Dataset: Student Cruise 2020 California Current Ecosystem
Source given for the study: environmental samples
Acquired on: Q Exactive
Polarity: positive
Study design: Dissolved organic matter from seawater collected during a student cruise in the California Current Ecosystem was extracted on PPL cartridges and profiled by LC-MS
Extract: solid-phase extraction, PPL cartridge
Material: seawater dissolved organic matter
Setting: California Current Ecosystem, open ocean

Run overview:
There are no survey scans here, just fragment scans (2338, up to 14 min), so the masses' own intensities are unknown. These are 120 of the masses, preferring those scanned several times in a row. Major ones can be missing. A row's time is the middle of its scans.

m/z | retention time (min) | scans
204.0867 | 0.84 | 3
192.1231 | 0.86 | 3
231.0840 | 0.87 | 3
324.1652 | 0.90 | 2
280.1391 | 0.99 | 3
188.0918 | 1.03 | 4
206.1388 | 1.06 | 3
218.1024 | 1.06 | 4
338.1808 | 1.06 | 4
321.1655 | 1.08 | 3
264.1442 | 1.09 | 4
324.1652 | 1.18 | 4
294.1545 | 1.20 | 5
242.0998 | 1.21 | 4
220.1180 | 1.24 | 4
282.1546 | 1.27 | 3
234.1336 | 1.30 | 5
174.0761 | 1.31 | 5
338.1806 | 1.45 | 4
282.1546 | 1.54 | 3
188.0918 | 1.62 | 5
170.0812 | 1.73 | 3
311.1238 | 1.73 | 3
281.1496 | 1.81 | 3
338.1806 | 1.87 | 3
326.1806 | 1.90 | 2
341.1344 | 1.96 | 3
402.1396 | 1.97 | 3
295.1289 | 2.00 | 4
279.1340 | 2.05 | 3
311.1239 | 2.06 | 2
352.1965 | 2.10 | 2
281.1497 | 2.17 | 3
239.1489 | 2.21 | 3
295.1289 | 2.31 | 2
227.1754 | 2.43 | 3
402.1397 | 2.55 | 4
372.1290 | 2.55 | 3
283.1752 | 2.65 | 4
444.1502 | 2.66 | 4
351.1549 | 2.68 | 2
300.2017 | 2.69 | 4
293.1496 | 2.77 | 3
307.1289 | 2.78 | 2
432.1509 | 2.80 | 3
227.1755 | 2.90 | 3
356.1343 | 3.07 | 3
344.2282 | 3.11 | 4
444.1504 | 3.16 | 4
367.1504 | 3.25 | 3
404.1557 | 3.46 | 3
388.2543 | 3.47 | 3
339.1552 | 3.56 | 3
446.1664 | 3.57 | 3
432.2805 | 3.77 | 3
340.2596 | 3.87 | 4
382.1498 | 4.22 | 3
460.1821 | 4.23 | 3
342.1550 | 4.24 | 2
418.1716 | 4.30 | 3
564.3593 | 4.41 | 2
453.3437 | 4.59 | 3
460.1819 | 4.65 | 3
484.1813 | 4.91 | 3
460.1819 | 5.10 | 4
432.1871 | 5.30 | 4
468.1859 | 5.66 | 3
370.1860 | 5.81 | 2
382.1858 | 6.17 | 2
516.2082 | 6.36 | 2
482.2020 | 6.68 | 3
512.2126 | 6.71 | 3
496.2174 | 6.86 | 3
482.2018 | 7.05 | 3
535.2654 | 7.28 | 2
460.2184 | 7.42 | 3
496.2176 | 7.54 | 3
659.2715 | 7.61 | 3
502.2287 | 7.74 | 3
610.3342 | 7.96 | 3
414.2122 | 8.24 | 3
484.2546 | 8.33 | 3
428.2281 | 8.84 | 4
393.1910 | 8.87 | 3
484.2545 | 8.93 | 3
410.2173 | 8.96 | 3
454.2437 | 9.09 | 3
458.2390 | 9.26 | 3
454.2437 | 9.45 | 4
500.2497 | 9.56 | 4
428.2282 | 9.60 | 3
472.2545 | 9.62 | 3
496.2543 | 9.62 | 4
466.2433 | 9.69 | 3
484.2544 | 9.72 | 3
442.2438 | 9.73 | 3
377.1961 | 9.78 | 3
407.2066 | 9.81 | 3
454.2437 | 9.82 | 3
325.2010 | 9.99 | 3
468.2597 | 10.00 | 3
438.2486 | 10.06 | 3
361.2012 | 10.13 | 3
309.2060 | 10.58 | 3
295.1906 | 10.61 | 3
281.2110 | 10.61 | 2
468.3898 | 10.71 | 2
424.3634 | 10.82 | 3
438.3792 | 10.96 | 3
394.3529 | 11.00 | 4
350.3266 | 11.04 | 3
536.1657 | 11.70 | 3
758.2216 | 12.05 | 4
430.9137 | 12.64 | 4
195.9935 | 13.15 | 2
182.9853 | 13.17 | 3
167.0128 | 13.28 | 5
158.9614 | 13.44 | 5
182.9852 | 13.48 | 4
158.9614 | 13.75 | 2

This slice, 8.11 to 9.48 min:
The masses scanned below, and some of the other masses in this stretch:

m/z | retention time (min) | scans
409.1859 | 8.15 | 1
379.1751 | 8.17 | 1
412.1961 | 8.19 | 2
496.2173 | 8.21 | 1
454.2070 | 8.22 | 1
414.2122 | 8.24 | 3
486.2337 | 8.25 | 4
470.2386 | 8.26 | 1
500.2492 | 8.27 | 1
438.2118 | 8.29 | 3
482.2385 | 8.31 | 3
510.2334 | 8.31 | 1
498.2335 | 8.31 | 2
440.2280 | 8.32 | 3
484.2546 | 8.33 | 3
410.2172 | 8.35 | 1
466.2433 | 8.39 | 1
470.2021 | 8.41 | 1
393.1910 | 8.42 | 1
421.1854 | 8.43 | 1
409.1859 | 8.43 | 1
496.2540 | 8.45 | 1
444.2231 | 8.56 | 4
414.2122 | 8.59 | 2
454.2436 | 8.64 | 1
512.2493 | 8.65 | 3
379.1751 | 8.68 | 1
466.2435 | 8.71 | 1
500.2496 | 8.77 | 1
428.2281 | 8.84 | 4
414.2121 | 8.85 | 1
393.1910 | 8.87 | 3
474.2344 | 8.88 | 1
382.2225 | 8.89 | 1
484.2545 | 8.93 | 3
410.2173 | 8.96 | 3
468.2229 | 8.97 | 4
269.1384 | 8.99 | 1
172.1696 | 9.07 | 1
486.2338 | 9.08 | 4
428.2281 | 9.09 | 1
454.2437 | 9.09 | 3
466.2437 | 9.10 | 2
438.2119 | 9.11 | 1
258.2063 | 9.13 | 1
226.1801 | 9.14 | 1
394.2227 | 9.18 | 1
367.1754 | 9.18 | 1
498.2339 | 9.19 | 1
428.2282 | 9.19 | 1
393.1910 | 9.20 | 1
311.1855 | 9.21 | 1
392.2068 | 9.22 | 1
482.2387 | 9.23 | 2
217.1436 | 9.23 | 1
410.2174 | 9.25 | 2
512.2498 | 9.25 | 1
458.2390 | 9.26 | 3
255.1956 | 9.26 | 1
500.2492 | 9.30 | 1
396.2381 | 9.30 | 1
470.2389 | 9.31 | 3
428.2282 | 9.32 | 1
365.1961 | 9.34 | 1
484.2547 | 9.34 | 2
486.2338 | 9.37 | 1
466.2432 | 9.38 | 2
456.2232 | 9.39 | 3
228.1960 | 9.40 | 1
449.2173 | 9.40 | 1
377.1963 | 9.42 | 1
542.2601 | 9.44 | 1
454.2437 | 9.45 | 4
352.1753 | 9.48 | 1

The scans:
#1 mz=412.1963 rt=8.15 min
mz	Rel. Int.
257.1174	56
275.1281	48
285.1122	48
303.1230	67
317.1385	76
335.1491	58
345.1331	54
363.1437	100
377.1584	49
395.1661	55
Likely formula C20H26O8 ([M+NH4]+, ion C20H30NO8+).

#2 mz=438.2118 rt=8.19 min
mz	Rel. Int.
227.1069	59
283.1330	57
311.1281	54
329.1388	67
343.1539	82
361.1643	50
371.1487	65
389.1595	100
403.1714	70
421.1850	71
Likely formula C22H28O8 ([M+NH4]+, ion C22H32NO8+).

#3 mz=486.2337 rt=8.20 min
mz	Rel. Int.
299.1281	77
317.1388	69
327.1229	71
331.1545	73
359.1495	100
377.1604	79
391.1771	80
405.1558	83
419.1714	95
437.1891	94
Composition C23H36NO10+; not identified further.

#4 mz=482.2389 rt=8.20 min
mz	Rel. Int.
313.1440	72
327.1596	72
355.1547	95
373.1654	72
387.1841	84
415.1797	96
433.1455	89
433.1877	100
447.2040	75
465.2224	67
Composition C24H36NO9+; not identified further. Much of the strong signal is not assigned to this ion.

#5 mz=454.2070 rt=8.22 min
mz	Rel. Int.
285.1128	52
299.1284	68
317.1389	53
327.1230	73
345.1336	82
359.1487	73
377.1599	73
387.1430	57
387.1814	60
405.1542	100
Likely formula C22H28O9 ([M+NH4]+, ion C22H32NO9+).

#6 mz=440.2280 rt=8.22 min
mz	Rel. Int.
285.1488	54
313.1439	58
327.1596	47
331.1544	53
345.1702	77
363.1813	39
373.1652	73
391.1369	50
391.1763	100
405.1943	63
Likely formula C22H30O8 ([M+NH4]+, ion C22H34NO8+).

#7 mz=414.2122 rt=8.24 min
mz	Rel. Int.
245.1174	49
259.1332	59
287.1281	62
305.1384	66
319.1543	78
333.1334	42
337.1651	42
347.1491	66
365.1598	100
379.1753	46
Likely formula C20H28O8 ([M+NH4]+, ion C20H32NO8+).

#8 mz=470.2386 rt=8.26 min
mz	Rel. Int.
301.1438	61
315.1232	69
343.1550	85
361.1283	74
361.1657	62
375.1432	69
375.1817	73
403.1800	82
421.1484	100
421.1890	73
Composition C23H36NO9+; not identified further. Much of the strong signal is not assigned to this ion.

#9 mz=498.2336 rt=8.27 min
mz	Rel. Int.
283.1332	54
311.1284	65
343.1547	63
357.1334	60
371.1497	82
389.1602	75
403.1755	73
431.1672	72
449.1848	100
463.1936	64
Likely formula C24H32O10 ([M+NH4]+, ion C24H36NO10+).

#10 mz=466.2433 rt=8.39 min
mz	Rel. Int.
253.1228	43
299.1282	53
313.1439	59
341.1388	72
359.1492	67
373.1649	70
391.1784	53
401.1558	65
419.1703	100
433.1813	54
Composition C24H36NO8+; not identified further. Much of the strong signal is not assigned to this ion.

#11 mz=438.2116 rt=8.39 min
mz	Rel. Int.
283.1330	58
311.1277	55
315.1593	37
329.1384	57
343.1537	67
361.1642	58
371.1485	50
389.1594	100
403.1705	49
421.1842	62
Likely formula C22H28O8 ([M+NH4]+, ion C22H32NO8+).

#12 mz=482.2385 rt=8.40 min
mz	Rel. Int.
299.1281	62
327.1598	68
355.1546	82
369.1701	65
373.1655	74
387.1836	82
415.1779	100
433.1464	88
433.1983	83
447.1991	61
Composition C24H36NO9+; not identified further.

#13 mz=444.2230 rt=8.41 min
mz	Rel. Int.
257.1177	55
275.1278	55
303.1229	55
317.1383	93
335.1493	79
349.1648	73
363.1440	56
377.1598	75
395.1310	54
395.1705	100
Likely formula C21H30O9 ([M+NH4]+, ion C21H34NO9+).

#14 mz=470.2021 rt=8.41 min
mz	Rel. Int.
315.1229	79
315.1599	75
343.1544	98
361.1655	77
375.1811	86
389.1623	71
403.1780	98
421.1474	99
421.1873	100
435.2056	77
Likely formula C22H28O10 ([M+NH4]+, ion C22H32NO10+).
Assigned peaks:
315.1599 C19H23O4+ (loss of C3H9NO6)
343.1544 C20H23O5+
361.1655 C20H25O6+ (loss of C2H7NO4)
375.1811 C21H27O6+ (loss of CH5NO4)
389.1623 C21H25O7+

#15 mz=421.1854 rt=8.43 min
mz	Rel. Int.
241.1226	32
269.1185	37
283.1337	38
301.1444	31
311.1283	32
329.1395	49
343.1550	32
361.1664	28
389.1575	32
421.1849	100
Likely formula C22H28O8 ([M+H]+, ion C22H29O8+).
Assigned peaks:
241.1226 C16H17O2+ (loss of C6H12O6)
269.1185 C17H17O3+ (loss of C5H12O5)
283.1337 C18H19O3+ (loss of C4H10O5)
301.1444 C18H21O4+ (loss of C4H8O4)
311.1283 C19H19O4+
329.1395 C19H21O5+ (loss of C3H8O3)
343.1550 C20H23O5+ (loss of C2H6O3)
361.1664 C20H25O6+ (loss of C2H4O2)
421.1849 precursor

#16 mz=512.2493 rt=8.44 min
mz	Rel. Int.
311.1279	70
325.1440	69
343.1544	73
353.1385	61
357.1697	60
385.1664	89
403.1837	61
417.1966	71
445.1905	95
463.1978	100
Likely formula C25H34O10 ([M+NH4]+, ion C25H38NO10+). Much of the strong signal is not assigned to this ion.

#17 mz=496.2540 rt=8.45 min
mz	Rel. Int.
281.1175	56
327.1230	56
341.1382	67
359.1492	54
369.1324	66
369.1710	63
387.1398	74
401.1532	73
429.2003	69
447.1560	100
Ion formula probably C25H38NO9+. A better scan would help confirm this. Much of the strong signal is not assigned to this ion.

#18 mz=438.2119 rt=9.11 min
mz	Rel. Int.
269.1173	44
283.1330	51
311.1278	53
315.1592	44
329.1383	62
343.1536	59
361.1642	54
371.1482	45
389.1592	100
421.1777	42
Likely formula C22H28O8 ([M+NH4]+, ion C22H32NO8+).

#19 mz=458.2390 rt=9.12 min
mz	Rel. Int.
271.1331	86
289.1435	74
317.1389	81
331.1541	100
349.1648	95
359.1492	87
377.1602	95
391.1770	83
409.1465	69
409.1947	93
Composition C22H36NO9+; not identified further.

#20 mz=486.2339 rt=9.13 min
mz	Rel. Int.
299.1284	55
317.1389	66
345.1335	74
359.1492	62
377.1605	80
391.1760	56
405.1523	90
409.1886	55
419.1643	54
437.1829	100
Likely formula C23H32O10 ([M+NH4]+, ion C23H36NO10+).

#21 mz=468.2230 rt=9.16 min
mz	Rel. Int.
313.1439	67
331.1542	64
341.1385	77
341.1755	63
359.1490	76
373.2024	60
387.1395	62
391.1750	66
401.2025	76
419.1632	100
Likely formula C23H30O9 ([M+NH4]+, ion C23H34NO9+).

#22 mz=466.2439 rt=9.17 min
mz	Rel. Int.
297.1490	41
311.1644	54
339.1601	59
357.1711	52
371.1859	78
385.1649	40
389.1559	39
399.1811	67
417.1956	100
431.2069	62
Composition C24H36NO8+; not identified further. A better scan would help confirm this.

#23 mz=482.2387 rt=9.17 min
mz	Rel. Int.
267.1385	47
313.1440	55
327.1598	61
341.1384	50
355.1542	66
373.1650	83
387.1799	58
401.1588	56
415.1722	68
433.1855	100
Likely formula C24H32O9 ([M+NH4]+, ion C24H36NO9+).

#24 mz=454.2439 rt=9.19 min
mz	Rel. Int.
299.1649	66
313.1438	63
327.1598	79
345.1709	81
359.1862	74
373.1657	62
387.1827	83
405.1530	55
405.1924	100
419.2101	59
Likely formula C23H32O8 ([M+NH4]+, ion C23H36NO8+).

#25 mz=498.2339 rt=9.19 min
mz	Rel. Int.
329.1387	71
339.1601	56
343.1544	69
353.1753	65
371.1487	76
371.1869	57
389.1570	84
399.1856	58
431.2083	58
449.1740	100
Ion formula probably C24H36NO10+.

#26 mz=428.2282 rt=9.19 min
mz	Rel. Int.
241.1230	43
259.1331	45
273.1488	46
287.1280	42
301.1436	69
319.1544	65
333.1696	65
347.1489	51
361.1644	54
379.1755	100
Likely formula C21H30O8 ([M+NH4]+, ion C21H34NO8+).

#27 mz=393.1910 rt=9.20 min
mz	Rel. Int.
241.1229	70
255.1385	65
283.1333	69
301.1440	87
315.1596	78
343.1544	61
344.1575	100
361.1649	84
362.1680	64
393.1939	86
Elutes with scan 26, and together they fit one molecule, C21H30O8, as [M+NH4]+ there and [M+H-H2O]+ here. So this ion is probably C21H29O7+.
Assigned peaks:
241.1229 C16H17O2+ (loss of C5H12O5)
255.1385 C17H19O2+ (loss of C4H10O5)
283.1333 C18H19O3+
301.1440 C18H21O4+ (loss of C3H8O3)
315.1596 C19H23O4+ (loss of C2H6O3)
343.1544 C20H23O5+
361.1649 C20H25O6+ (loss of CH4O)
393.1939 precursor

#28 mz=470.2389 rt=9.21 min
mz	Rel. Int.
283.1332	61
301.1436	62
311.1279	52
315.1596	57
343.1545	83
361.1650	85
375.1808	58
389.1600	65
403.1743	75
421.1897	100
Likely formula C23H32O9 ([M+NH4]+, ion C23H36NO9+).

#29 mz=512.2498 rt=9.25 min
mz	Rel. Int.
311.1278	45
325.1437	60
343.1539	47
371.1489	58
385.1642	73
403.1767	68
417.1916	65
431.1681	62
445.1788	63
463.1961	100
Likely formula C25H34O10 ([M+NH4]+, ion C25H38NO10+).

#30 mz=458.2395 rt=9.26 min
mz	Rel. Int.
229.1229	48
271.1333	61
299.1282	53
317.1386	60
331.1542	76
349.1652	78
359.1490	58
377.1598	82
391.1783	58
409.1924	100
Composition C22H36NO9+; not identified further.

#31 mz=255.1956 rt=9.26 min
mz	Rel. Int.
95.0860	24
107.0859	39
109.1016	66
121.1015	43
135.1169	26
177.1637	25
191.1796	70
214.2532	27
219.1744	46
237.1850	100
Composition C15H27O3+; not identified further.
Assigned peaks:
95.0860 C7H11+ (loss of C8H16O3)
107.0859 C8H11+ (loss of C7H16O3)
109.1016 C8H13+ (loss of C7H14O3)
121.1015 C9H13+ (loss of C6H14O3)
135.1169 C10H15+ (loss of C5H12O3)
177.1637 C13H21+ (loss of C2H6O3)
191.1796 C14H23+ (loss of CH2O2 + H2O)
219.1744 C15H23O+ (loss of 2 H2O)
237.1850 C15H25O2+ (loss of H2O)

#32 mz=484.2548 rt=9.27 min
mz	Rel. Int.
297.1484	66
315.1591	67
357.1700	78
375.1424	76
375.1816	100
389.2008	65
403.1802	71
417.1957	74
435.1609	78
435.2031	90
Ion formula probably C24H38NO9+. This ion alone may not settle the call. Much of the strong signal is not assigned to this ion.

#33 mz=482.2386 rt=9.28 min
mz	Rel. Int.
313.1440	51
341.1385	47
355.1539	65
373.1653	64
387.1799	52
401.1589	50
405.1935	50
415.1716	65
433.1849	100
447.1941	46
Likely formula C24H32O9 ([M+NH4]+, ion C24H36NO9+).

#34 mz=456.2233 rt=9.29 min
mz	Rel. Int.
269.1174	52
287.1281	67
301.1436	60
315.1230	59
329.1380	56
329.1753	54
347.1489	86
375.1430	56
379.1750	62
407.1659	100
Likely formula C22H30O9 ([M+NH4]+, ion C22H34NO9+).

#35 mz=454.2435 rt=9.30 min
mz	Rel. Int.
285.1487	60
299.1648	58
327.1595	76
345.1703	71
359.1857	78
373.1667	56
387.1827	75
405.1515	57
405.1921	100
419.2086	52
Likely formula C23H32O8 ([M+NH4]+, ion C23H36NO8+).
Assigned peaks:
327.1595 C20H23O4+
345.1703 C20H25O5+
359.1857 C21H27O5+
373.1667 C21H25O6+
387.1827 C22H27O6+
405.1921 C22H29O7+
419.2086 C23H31O7+ (loss of H2O + NH3)

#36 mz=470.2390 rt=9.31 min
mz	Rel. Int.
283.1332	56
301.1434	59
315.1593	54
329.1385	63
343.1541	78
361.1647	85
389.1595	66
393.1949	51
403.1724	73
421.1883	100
Likely formula C23H32O9 ([M+NH4]+, ion C23H36NO9+).

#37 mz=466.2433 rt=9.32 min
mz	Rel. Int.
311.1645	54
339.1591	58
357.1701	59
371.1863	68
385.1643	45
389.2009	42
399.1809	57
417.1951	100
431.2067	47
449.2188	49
Likely formula C24H32O8 ([M+NH4]+, ion C24H36NO8+).

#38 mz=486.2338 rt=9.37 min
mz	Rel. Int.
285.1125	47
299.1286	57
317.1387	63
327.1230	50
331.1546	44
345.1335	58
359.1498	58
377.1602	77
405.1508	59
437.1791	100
Likely formula C23H32O10 ([M+NH4]+, ion C23H36NO10+).

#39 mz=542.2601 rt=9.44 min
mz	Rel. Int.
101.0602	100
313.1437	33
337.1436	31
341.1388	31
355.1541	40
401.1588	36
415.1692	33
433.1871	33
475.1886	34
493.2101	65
Likely formula C26H36O11 ([M+NH4]+, ion C26H40NO11+).
Assigned peaks:
101.0602 C5H9O2+
433.1871 C23H29O8+
493.2101 C25H33O10+

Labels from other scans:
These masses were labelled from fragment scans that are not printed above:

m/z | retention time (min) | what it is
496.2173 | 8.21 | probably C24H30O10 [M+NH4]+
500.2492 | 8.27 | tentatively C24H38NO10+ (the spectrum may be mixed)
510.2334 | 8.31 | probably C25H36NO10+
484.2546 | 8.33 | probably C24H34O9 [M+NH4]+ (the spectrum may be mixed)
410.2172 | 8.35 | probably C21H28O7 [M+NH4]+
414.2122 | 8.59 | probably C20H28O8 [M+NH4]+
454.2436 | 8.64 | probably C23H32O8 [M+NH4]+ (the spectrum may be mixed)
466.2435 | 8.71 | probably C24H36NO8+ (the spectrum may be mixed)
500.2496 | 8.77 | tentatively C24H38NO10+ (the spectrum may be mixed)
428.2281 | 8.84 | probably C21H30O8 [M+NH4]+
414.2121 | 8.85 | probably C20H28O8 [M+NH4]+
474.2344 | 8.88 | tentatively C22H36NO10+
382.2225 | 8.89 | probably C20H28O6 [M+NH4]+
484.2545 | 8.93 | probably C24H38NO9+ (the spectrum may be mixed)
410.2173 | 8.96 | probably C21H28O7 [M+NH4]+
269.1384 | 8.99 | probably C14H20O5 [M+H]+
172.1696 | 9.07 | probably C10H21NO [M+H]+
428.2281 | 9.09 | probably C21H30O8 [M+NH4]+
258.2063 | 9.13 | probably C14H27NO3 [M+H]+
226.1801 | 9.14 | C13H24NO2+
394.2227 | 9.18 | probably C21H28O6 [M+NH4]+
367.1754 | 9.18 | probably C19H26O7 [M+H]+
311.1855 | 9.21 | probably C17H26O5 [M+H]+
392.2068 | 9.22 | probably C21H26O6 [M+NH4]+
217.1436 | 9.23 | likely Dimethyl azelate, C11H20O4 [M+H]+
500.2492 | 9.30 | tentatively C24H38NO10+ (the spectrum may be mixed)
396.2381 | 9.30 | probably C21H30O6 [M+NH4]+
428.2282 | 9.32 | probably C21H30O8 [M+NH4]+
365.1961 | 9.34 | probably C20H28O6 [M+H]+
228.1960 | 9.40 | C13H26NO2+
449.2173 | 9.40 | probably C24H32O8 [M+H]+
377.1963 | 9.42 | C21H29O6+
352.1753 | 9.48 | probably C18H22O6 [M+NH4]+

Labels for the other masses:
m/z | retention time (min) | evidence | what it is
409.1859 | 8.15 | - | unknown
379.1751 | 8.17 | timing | probably [M+H-H2O]+ of the molecule that gives 414.2122 (C20H28O8)
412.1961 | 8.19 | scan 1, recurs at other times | probably C20H26O8 [M+NH4]+ (perhaps background, or a peak's tail)
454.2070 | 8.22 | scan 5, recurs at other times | probably C22H28O9 [M+NH4]+ (perhaps background, or a peak's tail)
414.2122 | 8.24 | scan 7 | probably C20H28O8 [M+NH4]+
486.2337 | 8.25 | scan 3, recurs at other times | probably C23H36NO10+ (perhaps background, or a peak's tail)
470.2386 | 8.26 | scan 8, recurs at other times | probably C23H36NO9+ (the spectrum may be mixed) (perhaps background, or a peak's tail)
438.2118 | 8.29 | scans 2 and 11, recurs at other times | probably C22H28O8 [M+NH4]+ (perhaps background, or a peak's tail)
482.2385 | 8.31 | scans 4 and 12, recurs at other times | probably C24H36NO9+ (the spectrum may be mixed) (perhaps background, or a peak's tail)
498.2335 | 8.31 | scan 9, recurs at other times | probably C24H32O10 [M+NH4]+ (perhaps background, or a peak's tail)
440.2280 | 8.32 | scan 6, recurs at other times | probably C22H30O8 [M+NH4]+ (perhaps background, or a peak's tail)
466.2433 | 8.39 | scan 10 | probably C24H36NO8+ (the spectrum may be mixed)
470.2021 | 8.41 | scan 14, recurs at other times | probably C22H28O10 [M+NH4]+ (perhaps background, or a peak's tail)
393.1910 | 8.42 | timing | probably [M+H]+ of the molecule that gives 410.2172 (C21H28O7)
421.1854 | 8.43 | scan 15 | probably C22H28O8 [M+H]+
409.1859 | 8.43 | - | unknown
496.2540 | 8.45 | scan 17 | tentatively C25H38NO9+ (the spectrum may be mixed)
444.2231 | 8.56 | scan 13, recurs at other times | probably C21H30O9 [M+NH4]+ (perhaps background, or a peak's tail)
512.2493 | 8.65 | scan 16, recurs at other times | probably C25H34O10 [M+NH4]+ (the spectrum may be mixed) (perhaps background, or a peak's tail)
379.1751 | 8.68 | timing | probably [M+H-H2O]+ of the molecule that gives 414.2122 (C20H28O8)
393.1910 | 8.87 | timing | probably [M+H]+ of the molecule that gives 410.2173 (C21H28O7)
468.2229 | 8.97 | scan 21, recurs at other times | probably C23H30O9 [M+NH4]+ (perhaps background, or a peak's tail)
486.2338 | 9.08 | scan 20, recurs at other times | probably C23H32O10 [M+NH4]+ (perhaps background, or a peak's tail)
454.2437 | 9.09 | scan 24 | probably C23H32O8 [M+NH4]+
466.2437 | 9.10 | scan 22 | probably C24H36NO8+
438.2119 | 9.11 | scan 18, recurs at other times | probably C22H28O8 [M+NH4]+ (perhaps background, or a peak's tail)
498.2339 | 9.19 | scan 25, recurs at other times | tentatively C24H36NO10+ (perhaps background, or a peak's tail)
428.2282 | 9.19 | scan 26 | probably C21H30O8 [M+NH4]+
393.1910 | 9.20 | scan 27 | probably C21H28O7 [M+H]+
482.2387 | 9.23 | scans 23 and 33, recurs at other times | probably C24H32O9 [M+NH4]+ (perhaps background, or a peak's tail)
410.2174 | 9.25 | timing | probably [M+NH4]+ of the molecule that gives 393.1910 (C21H28O7)
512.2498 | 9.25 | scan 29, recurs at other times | probably C25H34O10 [M+NH4]+ (perhaps background, or a peak's tail)
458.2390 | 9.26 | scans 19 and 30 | probably C22H36NO9+
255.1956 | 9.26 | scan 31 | C15H27O3+
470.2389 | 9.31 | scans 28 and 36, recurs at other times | probably C23H32O9 [M+NH4]+ (perhaps background, or a peak's tail)
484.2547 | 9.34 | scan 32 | tentatively C24H38NO9+ (the spectrum may be mixed)
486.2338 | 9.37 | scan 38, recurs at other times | probably C23H32O10 [M+NH4]+ (perhaps background, or a peak's tail)
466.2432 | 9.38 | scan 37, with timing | probably [M+NH4]+ of the molecule that gives 449.2173 (C24H32O8)
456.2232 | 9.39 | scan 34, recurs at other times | probably C22H30O9 [M+NH4]+ (perhaps background, or a peak's tail)
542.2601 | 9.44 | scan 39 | probably C26H36O11 [M+NH4]+
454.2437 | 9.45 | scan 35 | probably C23H32O8 [M+NH4]+

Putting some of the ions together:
- At 8.24 min, 2 masses probably come from one molecule, C20H28O8: 414.2122 [M+NH4]+ and 379.1751 [M+H-H2O]+.
- At 8.35 min, 2 masses probably come from one molecule, C21H28O7: 410.2172 [M+NH4]+ and 393.1910 [M+H]+.
- At 8.59 min, 2 masses probably come from one molecule, C20H28O8: 414.2122 [M+NH4]+ and 379.1751 [M+H-H2O]+.
- At 8.96 min, 2 masses probably come from one molecule, C21H28O7: 410.2173 [M+NH4]+ and 393.1910 [M+H]+.
- At 9.20 min, 2 masses probably come from one molecule, C21H28O7: 393.1910 [M+H]+ and 410.2174 [M+NH4]+.
- At 9.40 min, 2 masses probably come from one molecule, C24H32O8: 449.2173 [M+H]+ and 466.2432 [M+NH4]+.